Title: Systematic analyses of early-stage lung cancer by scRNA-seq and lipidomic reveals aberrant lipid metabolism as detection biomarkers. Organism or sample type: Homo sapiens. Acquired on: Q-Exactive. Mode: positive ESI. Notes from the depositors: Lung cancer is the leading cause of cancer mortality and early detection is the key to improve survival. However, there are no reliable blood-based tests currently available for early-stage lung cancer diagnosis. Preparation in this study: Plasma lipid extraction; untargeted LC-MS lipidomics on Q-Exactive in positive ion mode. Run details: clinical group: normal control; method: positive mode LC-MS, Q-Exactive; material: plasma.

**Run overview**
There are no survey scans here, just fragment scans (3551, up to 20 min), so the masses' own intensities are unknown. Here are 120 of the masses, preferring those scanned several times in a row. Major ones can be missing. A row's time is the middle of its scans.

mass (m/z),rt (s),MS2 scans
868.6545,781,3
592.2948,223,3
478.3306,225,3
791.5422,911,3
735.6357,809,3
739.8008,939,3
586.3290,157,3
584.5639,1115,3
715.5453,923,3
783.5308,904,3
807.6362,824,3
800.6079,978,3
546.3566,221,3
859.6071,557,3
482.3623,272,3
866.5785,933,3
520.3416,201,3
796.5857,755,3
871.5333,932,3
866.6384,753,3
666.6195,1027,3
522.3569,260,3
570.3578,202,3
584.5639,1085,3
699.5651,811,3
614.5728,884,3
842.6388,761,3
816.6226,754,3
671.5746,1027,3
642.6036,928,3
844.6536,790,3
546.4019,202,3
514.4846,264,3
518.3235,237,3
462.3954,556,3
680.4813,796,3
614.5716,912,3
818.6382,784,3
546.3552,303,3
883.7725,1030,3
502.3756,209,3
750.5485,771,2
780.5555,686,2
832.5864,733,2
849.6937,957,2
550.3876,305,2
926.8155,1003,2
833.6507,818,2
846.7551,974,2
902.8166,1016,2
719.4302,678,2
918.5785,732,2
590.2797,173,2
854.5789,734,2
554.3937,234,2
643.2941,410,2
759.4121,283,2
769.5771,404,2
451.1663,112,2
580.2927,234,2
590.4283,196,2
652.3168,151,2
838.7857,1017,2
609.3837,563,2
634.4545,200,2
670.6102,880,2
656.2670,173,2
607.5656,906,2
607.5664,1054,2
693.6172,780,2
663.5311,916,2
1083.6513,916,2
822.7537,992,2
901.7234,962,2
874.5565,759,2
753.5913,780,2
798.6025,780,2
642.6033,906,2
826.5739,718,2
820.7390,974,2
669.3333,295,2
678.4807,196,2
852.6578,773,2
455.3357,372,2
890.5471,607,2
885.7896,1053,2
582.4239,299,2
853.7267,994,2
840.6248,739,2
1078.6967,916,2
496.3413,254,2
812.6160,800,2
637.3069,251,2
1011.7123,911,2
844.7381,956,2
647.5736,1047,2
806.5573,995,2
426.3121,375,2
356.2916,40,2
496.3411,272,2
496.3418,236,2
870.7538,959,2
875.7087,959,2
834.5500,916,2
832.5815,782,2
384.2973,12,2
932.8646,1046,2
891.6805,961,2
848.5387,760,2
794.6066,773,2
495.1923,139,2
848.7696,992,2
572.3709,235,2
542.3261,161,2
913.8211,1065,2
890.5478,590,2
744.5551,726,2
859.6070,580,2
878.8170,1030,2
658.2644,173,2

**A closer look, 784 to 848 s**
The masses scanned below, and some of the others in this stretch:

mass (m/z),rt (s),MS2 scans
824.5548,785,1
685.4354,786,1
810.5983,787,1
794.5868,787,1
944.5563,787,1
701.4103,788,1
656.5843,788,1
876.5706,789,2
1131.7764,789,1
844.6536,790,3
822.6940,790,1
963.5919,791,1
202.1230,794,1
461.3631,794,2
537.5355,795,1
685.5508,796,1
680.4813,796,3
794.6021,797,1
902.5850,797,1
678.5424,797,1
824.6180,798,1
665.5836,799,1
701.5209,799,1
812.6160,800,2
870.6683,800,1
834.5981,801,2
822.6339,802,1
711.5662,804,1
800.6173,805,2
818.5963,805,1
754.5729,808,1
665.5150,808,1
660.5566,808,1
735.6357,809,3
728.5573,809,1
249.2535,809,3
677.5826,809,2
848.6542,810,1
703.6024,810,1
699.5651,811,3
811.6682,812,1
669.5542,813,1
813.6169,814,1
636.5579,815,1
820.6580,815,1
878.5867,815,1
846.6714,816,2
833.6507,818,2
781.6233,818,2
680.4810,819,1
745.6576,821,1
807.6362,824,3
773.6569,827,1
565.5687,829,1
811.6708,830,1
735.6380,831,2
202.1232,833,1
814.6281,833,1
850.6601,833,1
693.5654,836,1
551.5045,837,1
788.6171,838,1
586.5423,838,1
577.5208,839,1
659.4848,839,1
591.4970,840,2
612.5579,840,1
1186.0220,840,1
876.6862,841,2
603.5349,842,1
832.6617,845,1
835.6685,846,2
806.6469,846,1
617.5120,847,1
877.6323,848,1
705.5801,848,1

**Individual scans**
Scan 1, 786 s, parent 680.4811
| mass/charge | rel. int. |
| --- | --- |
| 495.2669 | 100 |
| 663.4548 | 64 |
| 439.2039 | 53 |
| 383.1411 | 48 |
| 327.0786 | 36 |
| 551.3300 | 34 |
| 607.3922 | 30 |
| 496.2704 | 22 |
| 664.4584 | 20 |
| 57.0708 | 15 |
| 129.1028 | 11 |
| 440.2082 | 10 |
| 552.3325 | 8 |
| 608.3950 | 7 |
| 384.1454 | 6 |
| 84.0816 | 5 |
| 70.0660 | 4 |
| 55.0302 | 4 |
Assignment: Likely Tris(2,4-di-tert-butylphenyl)phosphate, CC(C)(C)c1ccc(OP(=O)(Oc2ccc(C(C)(C)C)cc2C(C)(C)C)Oc2ccc(C(C)(C)C)cc2C(C)(C)C)c(C(C)(C)C)c1 (C42H63O4P, [M+NH4]+). Estimated probability 0.85. Likely class: Organic phosphoric acids and derivatives.
Candidates for C42H63O4P [M+NH4]+, with the chance of each: Tris(2,4-di-tert-butylphenyl)phosphate, CC(C)(C)c1ccc(OP(=O)(Oc2ccc(C(C)(C)C)cc2C(C)(C)C)Oc2ccc(C(C)(C)C)cc2C(C)(C)C)c(C(C)(C)C)c1: 0.85; none of these: 0.15
Assigned peaks: 663.4548 C42H64O4P+ (NH3 lost); 607.3922 C38H56O4P+ (C4H11N lost); 551.3300 C34H48O4P+; 495.2669 C30H40O4P+; 439.2039 C26H32O4P+; 383.1411 C22H24O4P+; 327.0786 C18H16O4P+; 57.0708 C4H9+

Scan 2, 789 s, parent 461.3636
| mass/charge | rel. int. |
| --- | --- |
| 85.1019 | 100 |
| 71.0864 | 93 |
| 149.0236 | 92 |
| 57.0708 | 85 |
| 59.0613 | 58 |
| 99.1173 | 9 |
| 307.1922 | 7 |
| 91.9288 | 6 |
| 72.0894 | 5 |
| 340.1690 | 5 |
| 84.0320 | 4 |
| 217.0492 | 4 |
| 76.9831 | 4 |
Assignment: Tentatively CC(C)CCCCCCCCOC(=O)c1ccccc1C(=O)OCCCCCCCC(C)C or a related isomer (C29H48O4, [M+H]+). Estimated probability 0.51. Likely class: Benzene and substituted derivatives.
Candidates for C29H48O4 [M+H]+, with the chance of each: CC(C)CCCCCCCCOC(=O)c1ccccc1C(=O)OCCCCCCCC(C)C: 0.10; 1-O-decyl 2-O-undecyl benzene-1,2-dicarboxylate, CCCCCCCCCCCOC(=O)c1ccccc1C(=O)OCCCCCCCCCC: 0.08; CC(C)CCCCCCCCCCOC(=O)c1ccccc1C(=O)OCCCCCC(C)C: 0.05; 1-O-decyl 2-O-(9-methyldecyl) benzene-1,2-dicarboxylate, CCCCCCCCCCOC(=O)c1ccccc1C(=O)OCCCCCCCCC(C)C: 0.04; 2-O-(8-methylnonyl) 1-O-undecyl benzene-1,2-dicarboxylate, CCCCCCCCCCCOC(=O)c1ccccc1C(=O)OCCCCCCCC(C)C: 0.03; none of these: 0.70
Assigned peaks: 307.1922 C18H27O4+; 149.0236 C8H5O3+; 99.1173 C7H15+; 85.1019 C6H13+; 71.0864 C5H11+; 57.0708 C4H9+

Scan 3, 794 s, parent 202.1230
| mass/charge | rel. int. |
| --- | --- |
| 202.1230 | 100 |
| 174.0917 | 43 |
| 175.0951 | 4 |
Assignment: Tentatively 6-ethoxy-2,4-dimethylquinoline, CCOc1ccc2nc(C)cc(C)c2c1 (C13H15NO, [M+H]+). Estimated probability 0.67. Likely class: Quinolines and derivatives.
Candidates for C13H15NO [M+H]+, with the chance of each: 6-ethoxy-2,4-dimethylquinoline, CCOc1ccc2nc(C)cc(C)c2c1: 0.67; none of these: 0.33
Assigned peaks: 202.1230 C13H16NO+ (precursor); 174.0917 C11H12NO+ (C2H4 lost)

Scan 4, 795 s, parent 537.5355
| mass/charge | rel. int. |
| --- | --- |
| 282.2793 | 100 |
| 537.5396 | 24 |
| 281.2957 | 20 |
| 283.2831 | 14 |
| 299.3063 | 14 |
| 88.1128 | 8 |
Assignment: Tentatively N-[2-(hexadecanoylamino)ethyl]hexadecanamide, CCCCCCCCCCCCCCCC(=O)NCCNC(=O)CCCCCCCCCCCCCCC or a related isomer (C34H68N2O2, [M+H]+). Estimated probability 0.68. Likely class: Fatty Acyls.
Assigned peaks: 537.5396 C34H69N2O2+ (precursor); 299.3063 C18H39N2O+; 282.2793 C18H36NO+; 281.2957 C18H37N2+; 88.1128 C5H14N+

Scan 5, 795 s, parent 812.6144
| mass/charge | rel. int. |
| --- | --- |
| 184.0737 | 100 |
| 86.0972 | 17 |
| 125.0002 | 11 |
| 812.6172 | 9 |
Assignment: [M+H]+ of PC 38:3, C46H86NO8P (rule-based lipid annotation).
Assigned peaks: 812.6172 C46H87NO8P+ (precursor); 184.0737 C5H15NO4P+; 125.0002 C2H6O4P+; 86.0972 C5H12N+

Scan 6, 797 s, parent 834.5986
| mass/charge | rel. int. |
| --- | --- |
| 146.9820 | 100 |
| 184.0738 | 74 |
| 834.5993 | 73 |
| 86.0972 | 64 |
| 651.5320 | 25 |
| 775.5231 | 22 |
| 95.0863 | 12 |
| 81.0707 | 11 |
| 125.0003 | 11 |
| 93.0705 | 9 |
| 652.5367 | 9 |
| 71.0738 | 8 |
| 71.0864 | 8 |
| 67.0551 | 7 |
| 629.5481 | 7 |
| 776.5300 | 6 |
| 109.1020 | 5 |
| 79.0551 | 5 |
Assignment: Appears at about the same time as scan 5, and the two masses fit one molecule, C46H86NO8P, as [M+H]+ there and [M+Na]+ here. So this ion is probably C46H86NNaO8P+.
Assigned peaks: 834.5993 C46H86NNaO8P+ (precursor); 146.9820 C2H5NaO4P+; 109.1020 C8H13+; 95.0863 C7H11+; 93.0705 C7H9+; 86.0972 C5H12N+; 81.0707 C6H9+; 79.0551 C6H7+; 71.0864 C5H11+; 67.0551 C5H7+

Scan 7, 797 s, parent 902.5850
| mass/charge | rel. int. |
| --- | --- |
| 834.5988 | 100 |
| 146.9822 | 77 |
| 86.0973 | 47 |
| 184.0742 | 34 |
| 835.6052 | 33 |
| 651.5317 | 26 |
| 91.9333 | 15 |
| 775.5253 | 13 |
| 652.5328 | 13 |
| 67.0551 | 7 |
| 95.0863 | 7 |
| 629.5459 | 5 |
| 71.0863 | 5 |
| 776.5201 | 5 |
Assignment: Tentative composition C49H86NNaO10P+. This ion alone may not settle the call. Estimated probability 0.69.
Assigned peaks: 776.5201 C42H76NNaO8P+; 146.9822 C2H5NaO4P+; 95.0863 C7H11+; 86.0973 C5H12N+; 71.0863 C5H11+; 67.0551 C5H7+

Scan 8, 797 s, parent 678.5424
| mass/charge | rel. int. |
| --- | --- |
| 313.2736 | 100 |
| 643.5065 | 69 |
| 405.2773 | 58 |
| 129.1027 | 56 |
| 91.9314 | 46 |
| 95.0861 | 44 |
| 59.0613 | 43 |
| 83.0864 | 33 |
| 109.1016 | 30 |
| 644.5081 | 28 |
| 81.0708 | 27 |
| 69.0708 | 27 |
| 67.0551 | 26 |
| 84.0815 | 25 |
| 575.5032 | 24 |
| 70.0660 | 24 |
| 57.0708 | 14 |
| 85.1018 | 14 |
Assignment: Mass differences fit H2O + NH3 to 643.5065. Low-mass fragments fit 109.1016 C8H13+, 95.0861 C7H11+, 85.1018 C6H13+, 84.0815 C5H10N+, 83.0864 C6H11+, 81.0708 C6H9+, 70.0660 C4H8N+, 69.0708 C5H9+, 67.0551 C5H7+, 59.0613 C2H7N2+, 57.0708 C4H9+. No confident formula. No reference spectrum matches.

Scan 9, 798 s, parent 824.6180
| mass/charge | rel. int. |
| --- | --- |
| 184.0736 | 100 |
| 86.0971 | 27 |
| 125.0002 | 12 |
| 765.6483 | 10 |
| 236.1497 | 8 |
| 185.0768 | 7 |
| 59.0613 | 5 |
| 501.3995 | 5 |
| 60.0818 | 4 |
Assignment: Ion formula C47H87NO8P+; adduct and structure open. Estimated probability 0.99. Likely class: Glycerophospholipids.
Assigned peaks: 501.3995 C32H53O4+; 236.1497 C10H22NO5+; 184.0736 C5H15NO4P+; 125.0002 C2H6O4P+; 86.0971 C5H12N+; 60.0818 C3H10N+

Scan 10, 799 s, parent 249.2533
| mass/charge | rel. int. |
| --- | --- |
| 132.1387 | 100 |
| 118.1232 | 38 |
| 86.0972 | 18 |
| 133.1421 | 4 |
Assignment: Low-mass fragments fit 132.1387 C7H18NO+, 118.1232 C6H16NO+. No confident formula. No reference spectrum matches.

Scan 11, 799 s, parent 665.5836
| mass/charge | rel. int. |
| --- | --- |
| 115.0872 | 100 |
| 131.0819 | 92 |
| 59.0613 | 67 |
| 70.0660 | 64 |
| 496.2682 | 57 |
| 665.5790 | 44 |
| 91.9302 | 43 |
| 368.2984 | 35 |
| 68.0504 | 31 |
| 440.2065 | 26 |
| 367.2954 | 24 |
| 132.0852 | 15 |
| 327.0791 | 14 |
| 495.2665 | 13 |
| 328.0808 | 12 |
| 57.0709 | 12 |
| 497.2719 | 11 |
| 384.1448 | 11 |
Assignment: Ion C40H77N2O5+, likely [M+H]+ of C40H76N2O5; structure open. Estimated probability 0.94. Likely class: Carboxylic acids and derivatives.
Candidates for C40H76N2O5 [M+H]+, with the chance of each: CCCCCCC=CC(CCCCCCC(=O)NC(CCCN)C(=O)O)OC(=O)CCCCCCCCCCCCCCCCCC: 0.11; CCCCCCCCCCCCCC(CC(=O)NC(CCCN)C(=O)O)OC(=O)CCCCCCCCCC1CC1CCCCCC: 0.06; none of these: 0.83
Assigned peaks: 665.5790 C40H77N2O5+ (precursor); 367.2954 C21H39N2O3+; 131.0819 C5H11N2O2+; 115.0872 C5H11N2O+; 70.0660 C4H8N+; 68.0504 C4H6N+; 59.0613 C2H7N2+; 57.0709 C4H9+

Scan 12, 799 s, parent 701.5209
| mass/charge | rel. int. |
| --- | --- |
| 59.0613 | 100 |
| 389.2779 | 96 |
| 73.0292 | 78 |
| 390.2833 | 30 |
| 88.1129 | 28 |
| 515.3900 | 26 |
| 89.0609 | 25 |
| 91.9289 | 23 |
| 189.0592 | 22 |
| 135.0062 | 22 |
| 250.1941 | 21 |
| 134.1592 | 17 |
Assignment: Low-mass fragments fit 89.0609 C4H9O2+, 88.1129 C5H14N+, 73.0292 C3H5O2+, 59.0613 C2H7N2+. No confident formula. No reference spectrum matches.

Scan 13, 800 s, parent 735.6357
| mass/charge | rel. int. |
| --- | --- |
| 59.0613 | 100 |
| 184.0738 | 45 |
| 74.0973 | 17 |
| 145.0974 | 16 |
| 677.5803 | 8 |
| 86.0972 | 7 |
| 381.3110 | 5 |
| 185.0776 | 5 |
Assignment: Low-mass fragments fit 145.0974 C6H13N2O2+, 86.0972 C5H12N+, 74.0973 C4H12N+, 59.0613 C2H7N2+. No confident formula. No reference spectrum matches.

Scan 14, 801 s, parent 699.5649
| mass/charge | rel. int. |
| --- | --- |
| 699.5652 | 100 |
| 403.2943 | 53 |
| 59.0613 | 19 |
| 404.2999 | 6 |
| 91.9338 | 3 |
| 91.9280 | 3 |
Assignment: Tentatively CCCCCCCC=CC(CCCCCCC(=O)NC(CCCN)C(=O)O)OC(=O)CCCCCCCC=CCCCCCCCCC or a related isomer (C41H76N2O5, [M+Na]+). Estimated probability 0.51. Likely class: Fatty Acyls.
Candidates for C41H76N2O5 [M+Na]+, with the chance of each: CCCCCCCC=CC(CCCCCCC(=O)NC(CCCN)C(=O)O)OC(=O)CCCCCCCC=CCCCCCCCCC: 0.33; none of these: 0.67
Assigned peaks: 699.5652 C41H76N2NaO5+ (precursor); 403.2943 C22H40N2NaO3+; 59.0613 C2H7N2+

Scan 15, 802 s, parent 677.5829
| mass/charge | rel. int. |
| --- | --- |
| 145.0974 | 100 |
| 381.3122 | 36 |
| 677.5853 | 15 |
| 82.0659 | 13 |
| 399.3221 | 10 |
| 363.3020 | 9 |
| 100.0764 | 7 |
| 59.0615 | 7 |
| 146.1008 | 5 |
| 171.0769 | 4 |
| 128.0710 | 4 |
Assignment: Appears at about the same time as scan 14, and the two masses fit one molecule, C41H76N2O5, as [M+Na]+ there and [M+H]+ here. The ion is then C41H77N2O5+.
Assigned peaks: 677.5853 C41H77N2O5+ (precursor); 399.3221 C22H43N2O4+; 381.3122 C22H41N2O3+; 363.3020 C22H39N2O2+; 171.0769 C7H11N2O3+; 145.0974 C6H13N2O2+; 128.0710 C6H10NO2+; 100.0764 C5H10NO+; 82.0659 C5H8N+; 59.0615 C2H7N2+

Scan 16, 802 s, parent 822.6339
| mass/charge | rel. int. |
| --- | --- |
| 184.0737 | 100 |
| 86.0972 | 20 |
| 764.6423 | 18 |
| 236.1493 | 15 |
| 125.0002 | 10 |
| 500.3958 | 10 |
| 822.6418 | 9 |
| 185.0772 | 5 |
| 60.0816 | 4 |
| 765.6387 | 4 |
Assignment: Probably PC O-40:5, C48H88NO7P, as [M+H]+. Estimated probability 0.85.
Assigned peaks: 822.6418 C48H89NO7P+ (precursor); 184.0737 C5H15NO4P+; 125.0002 C2H6O4P+; 86.0972 C5H12N+; 60.0816 C3H10N+

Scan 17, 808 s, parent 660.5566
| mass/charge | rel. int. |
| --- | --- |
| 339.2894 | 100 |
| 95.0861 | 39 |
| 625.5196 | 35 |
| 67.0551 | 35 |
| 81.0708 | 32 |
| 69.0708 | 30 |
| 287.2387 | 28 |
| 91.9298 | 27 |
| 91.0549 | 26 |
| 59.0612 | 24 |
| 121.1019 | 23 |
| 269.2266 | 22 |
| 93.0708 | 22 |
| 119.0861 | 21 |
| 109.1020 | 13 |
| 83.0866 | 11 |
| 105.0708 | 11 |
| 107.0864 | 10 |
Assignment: The fragments point to diacylglycerol: DG 18:1_20:4, C41H70O5, [M+NH4]+. Chain lengths come from the fragments; sn-positions and double-bond positions are open.
Assigned peaks: 625.5196 C41H69O4+ (H2O + NH3 lost); 339.2894 C21H39O3+; 287.2387 C20H31O+; 269.2266 C20H29+; 121.1019 C9H13+; 119.0861 C9H11+; 109.1020 C8H13+; 107.0864 C8H11+; 105.0708 C8H9+; 95.0861 C7H11+; 93.0708 C7H9+; 91.0549 C7H7+; 83.0866 C6H11+; 81.0708 C6H9+; 69.0708 C5H9+; 67.0551 C5H7+

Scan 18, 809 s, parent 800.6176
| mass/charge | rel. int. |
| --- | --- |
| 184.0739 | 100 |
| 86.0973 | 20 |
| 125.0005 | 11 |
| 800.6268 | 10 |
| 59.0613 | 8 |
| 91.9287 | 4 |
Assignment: Ion formula C45H87NO8P+; adduct and structure open. Estimated probability 1.00. Likely class: Glycerophospholipids.
Assigned peaks: 800.6268 C45H87NO8P+ (precursor); 184.0739 C5H15NO4P+; 125.0005 C2H6O4P+; 86.0973 C5H12N+

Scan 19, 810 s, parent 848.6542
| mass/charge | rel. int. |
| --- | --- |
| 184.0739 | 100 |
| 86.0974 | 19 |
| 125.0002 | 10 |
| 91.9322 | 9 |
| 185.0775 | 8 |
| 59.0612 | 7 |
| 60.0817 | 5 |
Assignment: ether phosphatidylcholine; PC O-42:6; C50H90NO7P; [M+H]+.
Assigned peaks: 184.0739 C5H15NO4P+; 125.0002 C2H6O4P+; 86.0974 C5H12N+; 60.0817 C3H10N+

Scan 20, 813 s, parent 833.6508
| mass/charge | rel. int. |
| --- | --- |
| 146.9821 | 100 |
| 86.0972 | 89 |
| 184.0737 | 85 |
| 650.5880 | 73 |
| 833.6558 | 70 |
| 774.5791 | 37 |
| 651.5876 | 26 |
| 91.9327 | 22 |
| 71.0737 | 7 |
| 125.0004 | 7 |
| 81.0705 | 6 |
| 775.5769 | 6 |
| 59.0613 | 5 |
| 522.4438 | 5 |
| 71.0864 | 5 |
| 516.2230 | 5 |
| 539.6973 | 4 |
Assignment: Ion C47H91N2NaO6P+, likely [M+Na]+ of C47H91N2O6P; structure open. Estimated probability 0.97. Likely class: Sphingolipids.
Assigned peaks: 833.6558 C47H91N2NaO6P+ (precursor); 775.5769 C43H81N2NaO6P+ (C4H10 lost); 774.5791 C44H82NNaO6P+ (C3H9N lost); 146.9821 C2H5NaO4P+; 86.0972 C5H12N+; 81.0705 C6H9+; 71.0864 C5H11+; 59.0613 C2H7N2+

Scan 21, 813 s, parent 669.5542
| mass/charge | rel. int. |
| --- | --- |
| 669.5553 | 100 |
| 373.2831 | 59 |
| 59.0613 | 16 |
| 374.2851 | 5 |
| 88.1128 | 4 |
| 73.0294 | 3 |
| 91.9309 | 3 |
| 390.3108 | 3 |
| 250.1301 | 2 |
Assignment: Low-mass fragments fit 88.1128 C5H14N+, 73.0294 C3H5O2+, 59.0613 C2H7N2+. No confident formula. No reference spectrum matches.

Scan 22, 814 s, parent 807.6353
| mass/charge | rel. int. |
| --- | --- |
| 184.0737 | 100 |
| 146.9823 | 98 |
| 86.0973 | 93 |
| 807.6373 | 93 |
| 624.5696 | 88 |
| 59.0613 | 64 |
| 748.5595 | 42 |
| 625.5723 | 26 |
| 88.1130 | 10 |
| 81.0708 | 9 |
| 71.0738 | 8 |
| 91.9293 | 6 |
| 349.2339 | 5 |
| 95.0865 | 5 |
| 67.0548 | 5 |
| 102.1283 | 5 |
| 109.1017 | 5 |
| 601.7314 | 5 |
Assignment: Ion formula C45H89N2NaO6P+; adduct and structure open. Estimated probability 0.99. Likely class: Sphingolipids.
Assigned peaks: 807.6373 C45H89N2NaO6P+ (precursor); 146.9823 C2H5NaO4P+; 109.1017 C8H13+; 102.1283 C6H16N+; 95.0865 C7H11+; 88.1130 C5H14N+; 86.0973 C5H12N+; 81.0708 C6H9+; 67.0548 C5H7+; 59.0613 C2H7N2+

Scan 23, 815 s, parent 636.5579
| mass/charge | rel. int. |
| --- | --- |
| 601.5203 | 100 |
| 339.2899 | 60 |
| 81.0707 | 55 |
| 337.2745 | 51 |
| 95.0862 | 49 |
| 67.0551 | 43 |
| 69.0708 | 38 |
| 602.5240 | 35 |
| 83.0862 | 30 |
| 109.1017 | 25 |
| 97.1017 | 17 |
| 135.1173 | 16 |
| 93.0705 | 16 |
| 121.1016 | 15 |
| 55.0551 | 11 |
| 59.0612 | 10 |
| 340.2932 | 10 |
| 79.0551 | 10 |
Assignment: diacylglycerol; DG 18:1_18:2; C39H70O5; [M+NH4]+. Chain lengths come from the fragments; sn-positions and double-bond positions are open.
Assigned peaks: 601.5203 C39H69O4+ (H2O + NH3 lost); 339.2899 C21H39O3+; 337.2745 C21H37O3+; 135.1173 C10H15+; 121.1016 C9H13+; 109.1017 C8H13+; 97.1017 C7H13+; 95.0862 C7H11+; 93.0705 C7H9+; 83.0862 C6H11+; 81.0707 C6H9+; 79.0551 C6H7+; 69.0708 C5H9+; 67.0551 C5H7+; 55.0551 C4H7+

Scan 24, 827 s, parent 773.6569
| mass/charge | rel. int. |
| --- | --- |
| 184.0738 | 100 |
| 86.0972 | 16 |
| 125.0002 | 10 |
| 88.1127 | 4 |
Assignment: Fragments are those of a sphingomyelin. Mass fits SM 39:1;O2, C44H89N2O6P, as [M+H]+. Only the total of carbons and double bonds is known.
Assigned peaks: 184.0738 C5H15NO4P+; 125.0002 C2H6O4P+; 88.1127 C5H14N+; 86.0972 C5H12N+

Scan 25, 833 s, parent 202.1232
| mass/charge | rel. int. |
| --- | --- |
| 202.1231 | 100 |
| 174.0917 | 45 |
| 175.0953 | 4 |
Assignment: Ion formula C13H16NO+; adduct and structure open. Estimated probability 1.00. Likely class: Quinolines and derivatives.
Assigned peaks: 202.1231 C13H16NO+ (precursor); 174.0917 C11H12NO+ (C2H4 lost)

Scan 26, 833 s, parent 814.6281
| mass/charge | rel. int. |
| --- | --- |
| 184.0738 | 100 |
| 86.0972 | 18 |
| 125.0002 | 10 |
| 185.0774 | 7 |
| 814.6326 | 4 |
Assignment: Ion C46H89NO8P+, likely [M+H]+ of C46H88NO8P; structure open. Estimated probability 0.98. Likely class: Glycerophospholipids.
Assigned peaks: 814.6326 C46H89NO8P+ (precursor); 184.0738 C5H15NO4P+; 125.0002 C2H6O4P+; 86.0972 C5H12N+

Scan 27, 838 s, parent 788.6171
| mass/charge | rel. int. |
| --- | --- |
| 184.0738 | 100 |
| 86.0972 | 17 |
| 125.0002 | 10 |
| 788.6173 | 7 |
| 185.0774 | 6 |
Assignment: phosphatidylcholine; PC 36:1; C44H86NO8P; [M+H]+. Only the total of carbons and double bonds is known.
Assigned peaks: 788.6173 C44H87NO8P+ (precursor); 184.0738 C5H15NO4P+; 125.0002 C2H6O4P+; 86.0972 C5H12N+

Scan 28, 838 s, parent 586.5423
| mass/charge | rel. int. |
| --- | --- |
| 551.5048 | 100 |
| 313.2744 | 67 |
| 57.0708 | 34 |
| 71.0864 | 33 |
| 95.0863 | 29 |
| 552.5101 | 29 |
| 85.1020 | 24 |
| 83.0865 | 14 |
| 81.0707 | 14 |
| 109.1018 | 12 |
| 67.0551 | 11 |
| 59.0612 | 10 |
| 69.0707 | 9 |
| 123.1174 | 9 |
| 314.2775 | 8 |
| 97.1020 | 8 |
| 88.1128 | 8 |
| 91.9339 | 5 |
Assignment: [M+NH4]+ of DG 16:0_16:0, C35H68O5 (rule-based lipid annotation).
Assigned peaks: 551.5048 C35H67O4+ (H2O + NH3 lost); 313.2744 C19H37O3+; 123.1174 C9H15+; 109.1018 C8H13+; 97.1020 C7H13+; 95.0863 C7H11+; 88.1128 C5H14N+; 85.1020 C6H13+; 83.0865 C6H11+; 81.0707 C6H9+; 71.0864 C5H11+; 69.0707 C5H9+; 67.0551 C5H7+; 57.0708 C4H9+

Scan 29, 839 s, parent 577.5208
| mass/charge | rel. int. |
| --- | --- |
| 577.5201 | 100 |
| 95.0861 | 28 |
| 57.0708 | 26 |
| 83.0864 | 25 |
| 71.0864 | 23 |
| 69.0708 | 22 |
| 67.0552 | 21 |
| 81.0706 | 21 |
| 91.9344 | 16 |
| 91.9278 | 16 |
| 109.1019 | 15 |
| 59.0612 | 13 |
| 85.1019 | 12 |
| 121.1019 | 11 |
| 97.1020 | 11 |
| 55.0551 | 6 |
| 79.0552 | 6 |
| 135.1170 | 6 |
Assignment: Ion formula C37H69O4+; adduct and structure open. Estimated probability 1.00. Likely class: Glycerolipids.
Assigned peaks: 577.5201 C37H69O4+ (precursor); 135.1170 C10H15+; 121.1019 C9H13+; 109.1019 C8H13+; 97.1020 C7H13+; 95.0861 C7H11+; 85.1019 C6H13+; 83.0864 C6H11+; 81.0706 C6H9+; 79.0552 C6H7+; 71.0864 C5H11+; 69.0708 C5H9+; 67.0552 C5H7+; 57.0708 C4H9+; 55.0551 C4H7+

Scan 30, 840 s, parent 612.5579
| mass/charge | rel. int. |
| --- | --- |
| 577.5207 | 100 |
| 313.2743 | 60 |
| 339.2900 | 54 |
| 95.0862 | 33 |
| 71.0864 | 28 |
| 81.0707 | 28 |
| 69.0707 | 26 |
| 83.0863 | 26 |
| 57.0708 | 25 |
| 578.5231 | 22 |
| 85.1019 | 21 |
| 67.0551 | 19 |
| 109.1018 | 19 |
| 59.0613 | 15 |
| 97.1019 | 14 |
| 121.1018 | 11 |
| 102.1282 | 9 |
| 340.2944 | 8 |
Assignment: Level 3: DG 16:0_18:1 | C37H70O5 | [M+NH4]+.
Assigned peaks: 577.5207 C37H69O4+ (H2O + NH3 lost); 339.2900 C21H39O3+; 313.2743 C19H37O3+; 121.1018 C9H13+; 109.1018 C8H13+; 102.1282 C6H16N+; 97.1019 C7H13+; 95.0862 C7H11+; 85.1019 C6H13+; 83.0863 C6H11+; 81.0707 C6H9+; 71.0864 C5H11+; 69.0707 C5H9+; 67.0551 C5H7+; 57.0708 C4H9+

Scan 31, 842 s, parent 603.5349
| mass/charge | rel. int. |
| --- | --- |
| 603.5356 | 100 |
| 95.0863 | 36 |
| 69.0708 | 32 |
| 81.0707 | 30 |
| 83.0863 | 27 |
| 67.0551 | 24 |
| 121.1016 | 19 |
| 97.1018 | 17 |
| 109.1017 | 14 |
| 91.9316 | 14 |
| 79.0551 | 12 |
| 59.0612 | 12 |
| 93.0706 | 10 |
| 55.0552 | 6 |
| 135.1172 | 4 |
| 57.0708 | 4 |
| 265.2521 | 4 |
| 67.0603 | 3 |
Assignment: Ion C39H71O4+, likely [M+H-H2O]+ of C39H72O5; structure open. Estimated probability 0.93. Likely class: Glycerolipids.
Assigned peaks: 603.5356 C39H71O4+ (precursor); 135.1172 C10H15+; 121.1016 C9H13+; 109.1017 C8H13+; 97.1018 C7H13+; 95.0863 C7H11+; 93.0706 C7H9+; 83.0863 C6H11+; 81.0707 C6H9+; 79.0551 C6H7+; 69.0708 C5H9+; 67.0551 C5H7+; 57.0708 C4H9+; 55.0552 C4H7+

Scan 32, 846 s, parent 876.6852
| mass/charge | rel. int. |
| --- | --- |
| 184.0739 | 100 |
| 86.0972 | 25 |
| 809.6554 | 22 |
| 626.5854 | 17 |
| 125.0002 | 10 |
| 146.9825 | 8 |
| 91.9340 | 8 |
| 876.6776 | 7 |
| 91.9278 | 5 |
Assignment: Lipid PC O-44:6 (C52H94NO7P, [M+H]+); chains and positions are not fixed. Estimated probability 0.94.
Assigned peaks: 184.0739 C5H15NO4P+; 125.0002 C2H6O4P+; 86.0972 C5H12N+

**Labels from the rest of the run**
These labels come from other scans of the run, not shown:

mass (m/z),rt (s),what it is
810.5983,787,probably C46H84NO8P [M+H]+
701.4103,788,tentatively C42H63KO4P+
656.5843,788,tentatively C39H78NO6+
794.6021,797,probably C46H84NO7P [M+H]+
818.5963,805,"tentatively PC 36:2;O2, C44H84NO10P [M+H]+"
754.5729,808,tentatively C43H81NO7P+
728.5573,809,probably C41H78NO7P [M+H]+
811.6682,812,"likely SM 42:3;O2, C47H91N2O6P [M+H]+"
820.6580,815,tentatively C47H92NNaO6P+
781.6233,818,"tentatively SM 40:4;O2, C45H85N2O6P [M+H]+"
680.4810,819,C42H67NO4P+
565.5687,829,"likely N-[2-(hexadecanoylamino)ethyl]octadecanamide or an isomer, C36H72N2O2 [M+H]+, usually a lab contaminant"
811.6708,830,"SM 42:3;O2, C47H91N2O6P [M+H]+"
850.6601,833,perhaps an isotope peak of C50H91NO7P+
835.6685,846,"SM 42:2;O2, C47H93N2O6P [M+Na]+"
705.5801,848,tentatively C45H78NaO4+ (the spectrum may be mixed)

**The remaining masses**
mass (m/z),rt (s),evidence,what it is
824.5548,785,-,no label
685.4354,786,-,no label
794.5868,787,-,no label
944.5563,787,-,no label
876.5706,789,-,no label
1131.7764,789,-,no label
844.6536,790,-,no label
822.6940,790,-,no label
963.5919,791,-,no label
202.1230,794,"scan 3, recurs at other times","tentatively 6-ethoxy-2,4-dimethylquinoline, C13H15NO [M+H]+ (perhaps background, or a peak's tail)"
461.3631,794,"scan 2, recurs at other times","tentatively CC(C)CCCCCCCCOC(=O)c1ccccc1C(=O)OCCCCCCCC(C)C or an isomer, C29H48O4 [M+H]+, usually a lab contaminant (perhaps background, or a peak's tail)"
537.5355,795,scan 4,"tentatively N-[2-(hexadecanoylamino)ethyl]hexadecanamide or an isomer, C34H68N2O2 [M+H]+, usually a lab contaminant"
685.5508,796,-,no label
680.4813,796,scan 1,"likely Tris(2,4-di-tert-butylphenyl)phosphate, C42H63O4P [M+NH4]+, usually a lab contaminant"
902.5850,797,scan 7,tentatively C49H86NNaO10P+
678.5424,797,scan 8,no label
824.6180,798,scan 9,C47H87NO8P+
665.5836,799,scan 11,probably C40H76N2O5 [M+H]+
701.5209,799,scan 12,no label
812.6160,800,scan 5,"PC 38:3, C46H86NO8P [M+H]+"
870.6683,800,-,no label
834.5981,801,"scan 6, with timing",probably [M+Na]+ of the molecule that gives 812.6160 (PC 38:3)
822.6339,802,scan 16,"likely PC O-40:5, C48H88NO7P [M+H]+"
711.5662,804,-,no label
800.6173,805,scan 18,C45H87NO8P+
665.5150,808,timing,probably [M+Na]+ of the molecule that gives 660.5566 (DG 18:1_20:4)
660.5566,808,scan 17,"DG 18:1_20:4, C41H70O5 [M+NH4]+"
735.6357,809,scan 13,no label
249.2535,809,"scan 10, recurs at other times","no label (perhaps background, or a peak's tail)"
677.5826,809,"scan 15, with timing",probably [M+H]+ of the molecule that gives 699.5651 (C41H76N2O5)
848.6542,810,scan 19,"PC O-42:6, C50H90NO7P [M+H]+"
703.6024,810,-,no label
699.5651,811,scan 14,"tentatively CCCCCCCC=CC(CCCCCCC(=O)NC(CCCN)C(=O)O)OC(=O)CCCCCCCC=CCCCCCCCCC or an isomer, C41H76N2O5 [M+Na]+"
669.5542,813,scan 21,no label
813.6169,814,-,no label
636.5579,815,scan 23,"DG 18:1_18:2, C39H70O5 [M+NH4]+"
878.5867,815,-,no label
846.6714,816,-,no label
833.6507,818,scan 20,probably C47H91N2O6P [M+Na]+
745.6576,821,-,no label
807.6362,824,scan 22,C45H89N2NaO6P+
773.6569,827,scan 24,"SM 39:1;O2, C44H89N2O6P [M+H]+"
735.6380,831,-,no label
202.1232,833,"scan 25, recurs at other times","C13H16NO+ (perhaps background, or a peak's tail)"
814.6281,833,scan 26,probably C46H88NO8P [M+H]+
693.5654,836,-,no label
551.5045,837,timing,probably [M+H-H2O]+ of the molecule that gives 586.5423 (DG 16:0_16:0)
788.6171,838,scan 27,"PC 36:1, C44H86NO8P [M+H]+"
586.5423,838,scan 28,"DG 16:0_16:0, C35H68O5 [M+NH4]+"
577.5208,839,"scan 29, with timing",probably [M+H-H2O]+ of the molecule that gives 612.5579 (DG 16:0_18:1)
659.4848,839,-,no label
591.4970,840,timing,probably [M+Na]+ of the molecule that gives 586.5423 (DG 16:0_16:0)
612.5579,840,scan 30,"DG 16:0_18:1, C37H70O5 [M+NH4]+"
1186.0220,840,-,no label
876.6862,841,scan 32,"PC O-44:6, C52H94NO7P [M+H]+"
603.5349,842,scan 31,probably C39H72O5 [M+H-H2O]+
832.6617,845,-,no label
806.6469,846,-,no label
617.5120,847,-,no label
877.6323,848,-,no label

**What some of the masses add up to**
- At 800 s, 2 masses probably come from one molecule, PC 38:3 (C46H86NO8P): 812.6160 [M+H]+ and 834.5981 [M+Na]+.
- At 808 s, 2 masses probably come from one molecule, DG 18:1_20:4 (C41H70O5): 660.5566 [M+NH4]+ and 665.5150 [M+Na]+.
- At 811 s, 2 masses probably come from one molecule, tentatively CCCCCCCC=CC(CCCCCCC(=O)NC(CCCN)C(=O)O)OC(=O)CCCCCCCC=CCCCCCCCCC or an isomer (C41H76N2O5): 699.5651 [M+Na]+ and 677.5826 [M+H]+.
- At 838 s, 3 masses probably come from one molecule, DG 16:0_16:0 (C35H68O5): 586.5423 [M+NH4]+, 591.4970 [M+Na]+ and 551.5045 [M+H-H2O]+.
- At 840 s, 2 masses probably come from one molecule, DG 16:0_18:1 (C37H70O5): 612.5579 [M+NH4]+ and 577.5208 [M+H-H2O]+.